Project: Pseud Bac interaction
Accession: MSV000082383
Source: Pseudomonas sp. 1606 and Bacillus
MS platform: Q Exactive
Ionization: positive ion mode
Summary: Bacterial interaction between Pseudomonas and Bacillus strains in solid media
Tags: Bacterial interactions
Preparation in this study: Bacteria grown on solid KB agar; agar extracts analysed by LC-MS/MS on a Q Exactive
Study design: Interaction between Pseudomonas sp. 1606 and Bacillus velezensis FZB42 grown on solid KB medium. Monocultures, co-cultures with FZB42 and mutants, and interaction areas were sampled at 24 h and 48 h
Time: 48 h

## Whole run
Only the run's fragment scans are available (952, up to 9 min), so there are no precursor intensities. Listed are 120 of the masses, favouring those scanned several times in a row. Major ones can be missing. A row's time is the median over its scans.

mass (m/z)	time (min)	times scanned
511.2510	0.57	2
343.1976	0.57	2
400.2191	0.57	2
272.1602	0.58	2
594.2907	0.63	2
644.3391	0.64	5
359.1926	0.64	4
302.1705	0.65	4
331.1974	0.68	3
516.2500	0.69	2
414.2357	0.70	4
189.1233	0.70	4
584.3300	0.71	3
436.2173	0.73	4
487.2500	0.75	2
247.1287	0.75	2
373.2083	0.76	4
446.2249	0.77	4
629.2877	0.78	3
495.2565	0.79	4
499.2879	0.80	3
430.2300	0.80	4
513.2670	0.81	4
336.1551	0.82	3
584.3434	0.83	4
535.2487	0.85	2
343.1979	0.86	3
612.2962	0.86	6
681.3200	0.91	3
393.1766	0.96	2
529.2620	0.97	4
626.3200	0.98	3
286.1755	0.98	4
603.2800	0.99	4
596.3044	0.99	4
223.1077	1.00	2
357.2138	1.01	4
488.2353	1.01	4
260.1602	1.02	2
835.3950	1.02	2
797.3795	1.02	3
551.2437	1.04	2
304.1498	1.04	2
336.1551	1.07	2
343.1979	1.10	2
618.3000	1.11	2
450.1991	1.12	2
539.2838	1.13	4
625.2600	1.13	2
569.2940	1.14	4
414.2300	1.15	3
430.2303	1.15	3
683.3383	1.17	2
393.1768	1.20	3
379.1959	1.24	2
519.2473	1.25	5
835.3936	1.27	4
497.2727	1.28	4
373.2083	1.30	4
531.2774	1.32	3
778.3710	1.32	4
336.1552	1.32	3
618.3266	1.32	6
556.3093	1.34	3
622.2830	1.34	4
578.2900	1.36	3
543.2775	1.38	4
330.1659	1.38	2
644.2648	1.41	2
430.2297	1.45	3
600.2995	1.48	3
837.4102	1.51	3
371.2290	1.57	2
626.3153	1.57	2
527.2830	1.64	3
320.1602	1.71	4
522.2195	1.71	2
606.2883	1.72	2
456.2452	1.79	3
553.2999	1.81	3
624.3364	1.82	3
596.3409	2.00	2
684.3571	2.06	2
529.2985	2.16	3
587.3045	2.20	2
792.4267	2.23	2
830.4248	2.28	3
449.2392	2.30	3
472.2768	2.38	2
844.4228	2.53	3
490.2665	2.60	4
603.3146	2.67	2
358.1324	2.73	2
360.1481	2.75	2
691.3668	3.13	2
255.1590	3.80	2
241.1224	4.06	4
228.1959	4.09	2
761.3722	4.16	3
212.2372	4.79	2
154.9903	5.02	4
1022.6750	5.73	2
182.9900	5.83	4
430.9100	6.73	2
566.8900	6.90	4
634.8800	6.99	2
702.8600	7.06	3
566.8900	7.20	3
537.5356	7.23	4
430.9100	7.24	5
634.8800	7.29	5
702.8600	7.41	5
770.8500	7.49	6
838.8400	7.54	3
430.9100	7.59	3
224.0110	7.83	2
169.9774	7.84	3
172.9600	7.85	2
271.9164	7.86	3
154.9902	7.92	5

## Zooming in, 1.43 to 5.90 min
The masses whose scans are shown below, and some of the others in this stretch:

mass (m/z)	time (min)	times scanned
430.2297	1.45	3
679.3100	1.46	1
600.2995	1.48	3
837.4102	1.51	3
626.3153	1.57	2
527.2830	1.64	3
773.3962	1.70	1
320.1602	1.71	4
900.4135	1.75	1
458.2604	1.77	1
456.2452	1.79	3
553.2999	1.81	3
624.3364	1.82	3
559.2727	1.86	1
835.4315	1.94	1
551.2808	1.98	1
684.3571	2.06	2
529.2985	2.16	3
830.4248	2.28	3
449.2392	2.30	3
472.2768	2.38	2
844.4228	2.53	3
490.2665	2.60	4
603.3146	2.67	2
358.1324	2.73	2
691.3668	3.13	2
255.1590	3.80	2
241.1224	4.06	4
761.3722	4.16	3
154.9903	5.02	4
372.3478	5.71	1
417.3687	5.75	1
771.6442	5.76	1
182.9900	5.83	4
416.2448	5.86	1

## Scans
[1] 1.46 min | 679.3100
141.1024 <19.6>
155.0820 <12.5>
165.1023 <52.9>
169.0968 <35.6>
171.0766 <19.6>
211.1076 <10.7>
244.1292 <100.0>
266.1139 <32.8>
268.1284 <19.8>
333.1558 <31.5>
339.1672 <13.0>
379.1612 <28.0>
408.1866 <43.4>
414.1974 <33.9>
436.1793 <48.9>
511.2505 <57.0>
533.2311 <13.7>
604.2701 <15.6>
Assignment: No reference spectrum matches. No formula scored well. By mass alone: 171.0766 C7H11N2O3+, 165.1023 C9H13N2O+, 155.0820 C7H11N2O2+, 141.1024 C7H13N2O+.

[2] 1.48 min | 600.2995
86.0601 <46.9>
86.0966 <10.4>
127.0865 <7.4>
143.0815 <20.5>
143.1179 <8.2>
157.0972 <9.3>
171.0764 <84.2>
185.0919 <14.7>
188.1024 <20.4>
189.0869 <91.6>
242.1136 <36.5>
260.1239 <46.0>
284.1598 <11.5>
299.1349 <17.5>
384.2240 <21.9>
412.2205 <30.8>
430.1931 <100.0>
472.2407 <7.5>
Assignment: Ion C25H42N7O10+, likely [M+H]+ of C25H41N7O10; structure open.
Fragment ions:
86.0601 C4H8NO+
86.0966 C5H12N+
127.0865 C6H11N2O+
143.0815 C6H11N2O2+
143.1179 C7H15N2O+
157.0972 C7H13N2O2+
171.0764 C7H11N2O3+
185.0919 C8H13N2O3+
188.1024 C7H14N3O3+
189.0869 C7H13N2O4+
242.1136 C10H16N3O4+
260.1239 C10H18N3O5+
284.1598 C13H22N3O4+
430.1931 C17H28N5O8+ (C8H14N2O2 lost)
472.2407 C20H34N5O8+ (C5H8N2O2 lost)

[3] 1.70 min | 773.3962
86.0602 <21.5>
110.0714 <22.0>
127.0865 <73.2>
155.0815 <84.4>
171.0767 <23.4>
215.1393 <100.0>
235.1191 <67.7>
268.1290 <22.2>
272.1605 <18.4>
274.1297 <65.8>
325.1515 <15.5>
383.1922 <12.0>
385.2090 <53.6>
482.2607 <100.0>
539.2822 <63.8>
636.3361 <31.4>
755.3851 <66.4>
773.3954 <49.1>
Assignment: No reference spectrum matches. No formula scored well. Mass differences fit H2O to 755.3851. By mass alone: 171.0767 C7H11N2O3+, 155.0815 C7H11N2O2+, 127.0865 C6H11N2O+, 110.0714 C5H8N3+, 86.0602 C4H8NO+.

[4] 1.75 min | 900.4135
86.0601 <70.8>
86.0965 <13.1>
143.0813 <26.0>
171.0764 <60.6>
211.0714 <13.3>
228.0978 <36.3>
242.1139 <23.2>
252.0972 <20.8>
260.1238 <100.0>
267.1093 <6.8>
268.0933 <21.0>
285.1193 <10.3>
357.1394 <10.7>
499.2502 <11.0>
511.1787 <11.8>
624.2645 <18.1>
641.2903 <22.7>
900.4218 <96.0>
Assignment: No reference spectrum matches. No formula scored well. By mass alone: 171.0764 C7H11N2O3+, 143.0813 C6H11N2O2+, 86.0965 C5H12N+, 86.0601 C4H8NO+.

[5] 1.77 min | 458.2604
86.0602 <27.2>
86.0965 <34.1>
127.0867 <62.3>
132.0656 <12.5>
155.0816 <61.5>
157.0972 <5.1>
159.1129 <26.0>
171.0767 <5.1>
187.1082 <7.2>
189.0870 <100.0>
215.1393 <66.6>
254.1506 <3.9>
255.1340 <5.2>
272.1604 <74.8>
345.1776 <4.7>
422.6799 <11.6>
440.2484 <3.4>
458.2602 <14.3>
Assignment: Ion C20H36N5O7+, likely [M+H]+ of C20H35N5O7; structure open.
Fragment ions:
86.0602 C4H8NO+
86.0965 C5H12N+
127.0867 C6H11N2O+
132.0656 C5H10NO3+
155.0816 C7H11N2O2+
157.0972 C7H13N2O2+
159.1129 C7H15N2O2+
171.0767 C7H11N2O3+
187.1082 C8H15N2O3+
189.0870 C7H13N2O4+
215.1393 C10H19N2O3+
255.1340 C12H19N2O4+
272.1604 C12H22N3O4+ (C8H14N2O3 lost)
345.1776 C14H25N4O6+ (C6H11NO lost)
458.2602 C20H36N5O7+ precursor

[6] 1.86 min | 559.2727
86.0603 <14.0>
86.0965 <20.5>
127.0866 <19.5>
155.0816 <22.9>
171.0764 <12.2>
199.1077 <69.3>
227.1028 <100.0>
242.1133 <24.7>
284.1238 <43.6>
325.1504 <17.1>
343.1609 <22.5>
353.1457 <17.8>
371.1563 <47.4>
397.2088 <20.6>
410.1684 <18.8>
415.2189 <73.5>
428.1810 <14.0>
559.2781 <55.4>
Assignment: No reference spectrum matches. Formula candidates: C23H39N6O10+ 0.22. By mass alone: 171.0764 C7H11N2O3+, 155.0816 C7H11N2O2+, 127.0866 C6H11N2O+, 86.0965 C5H12N+, 86.0603 C4H8NO+.

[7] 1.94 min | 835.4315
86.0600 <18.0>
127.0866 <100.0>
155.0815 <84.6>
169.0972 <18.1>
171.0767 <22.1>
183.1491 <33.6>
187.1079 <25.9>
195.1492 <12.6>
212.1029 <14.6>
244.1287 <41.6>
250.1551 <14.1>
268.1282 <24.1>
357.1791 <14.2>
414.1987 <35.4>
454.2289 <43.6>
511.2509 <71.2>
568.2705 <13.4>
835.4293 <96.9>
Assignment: Ion C37H59N10O12+, likely [M+H]+ of C37H58N10O12; structure open.
Fragment ions:
86.0600 C4H8NO+
127.0866 C6H11N2O+
155.0815 C7H11N2O2+
169.0972 C8H13N2O2+
171.0767 C7H11N2O3+
183.1491 C10H19N2O+
187.1079 C8H15N2O3+
195.1492 C11H19N2O+
212.1029 C9H14N3O3+
244.1287 C10H18N3O4+
250.1551 C13H20N3O2+
268.1282 C10H16N6O3+•
357.1791 C16H21N8O2+
835.4293 C37H59N10O12+ precursor

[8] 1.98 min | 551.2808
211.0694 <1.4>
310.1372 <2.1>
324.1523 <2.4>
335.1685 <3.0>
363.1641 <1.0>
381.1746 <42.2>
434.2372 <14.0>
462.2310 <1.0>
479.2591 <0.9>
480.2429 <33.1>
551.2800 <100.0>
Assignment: Ion C23H40N6NaO8+, likely [M+Na]+ of C23H40N6O8; structure open.
Fragment ions:
310.1372 C12H21N3NaO5+
434.2372 C19H33N5NaO5+ (C4H7NO3 lost)
480.2429 C20H35N5NaO7+ (C3H5NO lost)
551.2800 C23H40N6NaO8+ precursor

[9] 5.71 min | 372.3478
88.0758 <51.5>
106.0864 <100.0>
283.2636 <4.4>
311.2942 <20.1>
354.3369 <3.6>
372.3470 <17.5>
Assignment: [M+H]+ of C22H45NO3; probably N,N-bis(2-hydroxyethyl)octadecanamide, CCCCCCCCCCCCCCCCCC(=O)N(CCO)CCO or a near isomer. Likely class: Fatty Acyls.
Fragment ions:
88.0758 C4H10NO+
106.0864 C4H12NO2+
283.2636 C18H35O2+ (C4H11NO lost)
311.2942 C20H39O2+ (C2H7NO lost)
372.3470 C22H46NO3+ precursor

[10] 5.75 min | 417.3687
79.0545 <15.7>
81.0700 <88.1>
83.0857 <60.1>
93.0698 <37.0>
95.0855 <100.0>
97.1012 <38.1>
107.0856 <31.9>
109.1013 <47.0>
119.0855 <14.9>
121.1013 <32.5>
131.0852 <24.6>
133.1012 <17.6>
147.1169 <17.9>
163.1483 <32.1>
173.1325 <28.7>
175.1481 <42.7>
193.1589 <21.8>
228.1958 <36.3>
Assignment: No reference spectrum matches. Formula candidates: C23H49N2O4+ 0.70. If C23H49N2O4+: peaks explained: 228.1958 C13H26NO2+, 193.1589 C13H21O+, 175.1481 C13H19+, 173.1325 C13H17+, 163.1483 C12H19+, 147.1169 C11H15+, 133.1012 C10H13+, 131.0852 C10H11+, 121.1013 C9H13+, 119.0855 C9H11+, 109.1013 C8H13+, 107.0856 C8H11+, 97.1012 C7H13+, 95.0855 C7H11+, 93.0698 C7H9+, 83.0857 C6H11+, 81.0700 C6H9+, 79.0545 C6H7+.

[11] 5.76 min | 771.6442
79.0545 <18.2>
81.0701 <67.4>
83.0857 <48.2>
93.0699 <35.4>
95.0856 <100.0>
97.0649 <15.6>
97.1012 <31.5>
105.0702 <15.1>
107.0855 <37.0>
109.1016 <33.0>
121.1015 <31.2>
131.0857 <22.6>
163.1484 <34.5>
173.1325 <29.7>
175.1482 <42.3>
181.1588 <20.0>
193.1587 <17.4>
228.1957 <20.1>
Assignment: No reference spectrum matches. No formula scored well. By mass alone: 173.1325 C13H17+, 163.1484 C12H19+, 131.0857 C10H11+, 121.1015 C9H13+, 109.1016 C8H13+, 107.0855 C8H11+, 105.0702 C8H9+, 97.1012 C7H13+, 97.0649 C6H9O+, 95.0856 C7H11+, 93.0699 C7H9+, 83.0857 C6H11+, 81.0701 C6H9+, 79.0545 C6H7+.

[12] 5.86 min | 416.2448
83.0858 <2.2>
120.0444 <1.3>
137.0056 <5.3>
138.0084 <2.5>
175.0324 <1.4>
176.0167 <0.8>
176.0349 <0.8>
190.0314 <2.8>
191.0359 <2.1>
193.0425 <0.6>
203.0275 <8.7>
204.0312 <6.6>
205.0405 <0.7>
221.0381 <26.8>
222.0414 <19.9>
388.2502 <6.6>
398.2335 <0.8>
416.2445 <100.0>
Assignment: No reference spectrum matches. No formula scored well. Mass differences fit CO to 388.2502. By mass alone: 83.0858 C6H11+.

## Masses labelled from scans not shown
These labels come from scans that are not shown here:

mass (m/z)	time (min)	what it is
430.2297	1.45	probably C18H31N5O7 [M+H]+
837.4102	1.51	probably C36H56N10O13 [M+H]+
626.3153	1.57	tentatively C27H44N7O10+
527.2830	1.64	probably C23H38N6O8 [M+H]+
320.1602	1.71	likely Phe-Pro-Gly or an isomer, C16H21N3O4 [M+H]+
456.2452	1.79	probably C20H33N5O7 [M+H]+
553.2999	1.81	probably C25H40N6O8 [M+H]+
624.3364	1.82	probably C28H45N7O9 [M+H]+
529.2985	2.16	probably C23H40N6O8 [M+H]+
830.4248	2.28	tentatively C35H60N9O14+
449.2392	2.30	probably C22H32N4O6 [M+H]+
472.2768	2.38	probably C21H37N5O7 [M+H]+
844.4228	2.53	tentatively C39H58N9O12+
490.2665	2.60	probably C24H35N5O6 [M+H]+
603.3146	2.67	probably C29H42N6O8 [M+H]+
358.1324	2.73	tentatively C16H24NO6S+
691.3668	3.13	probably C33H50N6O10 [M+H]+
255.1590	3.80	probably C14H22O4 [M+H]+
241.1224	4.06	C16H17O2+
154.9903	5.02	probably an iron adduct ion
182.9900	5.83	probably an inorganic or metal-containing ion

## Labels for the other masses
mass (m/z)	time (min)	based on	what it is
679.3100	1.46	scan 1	unassigned
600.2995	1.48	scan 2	probably C25H41N7O10 [M+H]+
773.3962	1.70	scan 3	unassigned
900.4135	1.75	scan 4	unassigned
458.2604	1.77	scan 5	probably C20H35N5O7 [M+H]+
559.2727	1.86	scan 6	unassigned
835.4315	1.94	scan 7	probably C37H58N10O12 [M+H]+
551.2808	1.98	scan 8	probably C23H40N6O8 [M+Na]+
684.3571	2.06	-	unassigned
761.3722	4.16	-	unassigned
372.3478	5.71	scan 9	likely N,N-bis(2-hydroxyethyl)octadecanamide or an isomer, C22H45NO3 [M+H]+, usually a lab contaminant
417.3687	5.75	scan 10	unassigned
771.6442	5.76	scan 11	unassigned
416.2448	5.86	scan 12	unassigned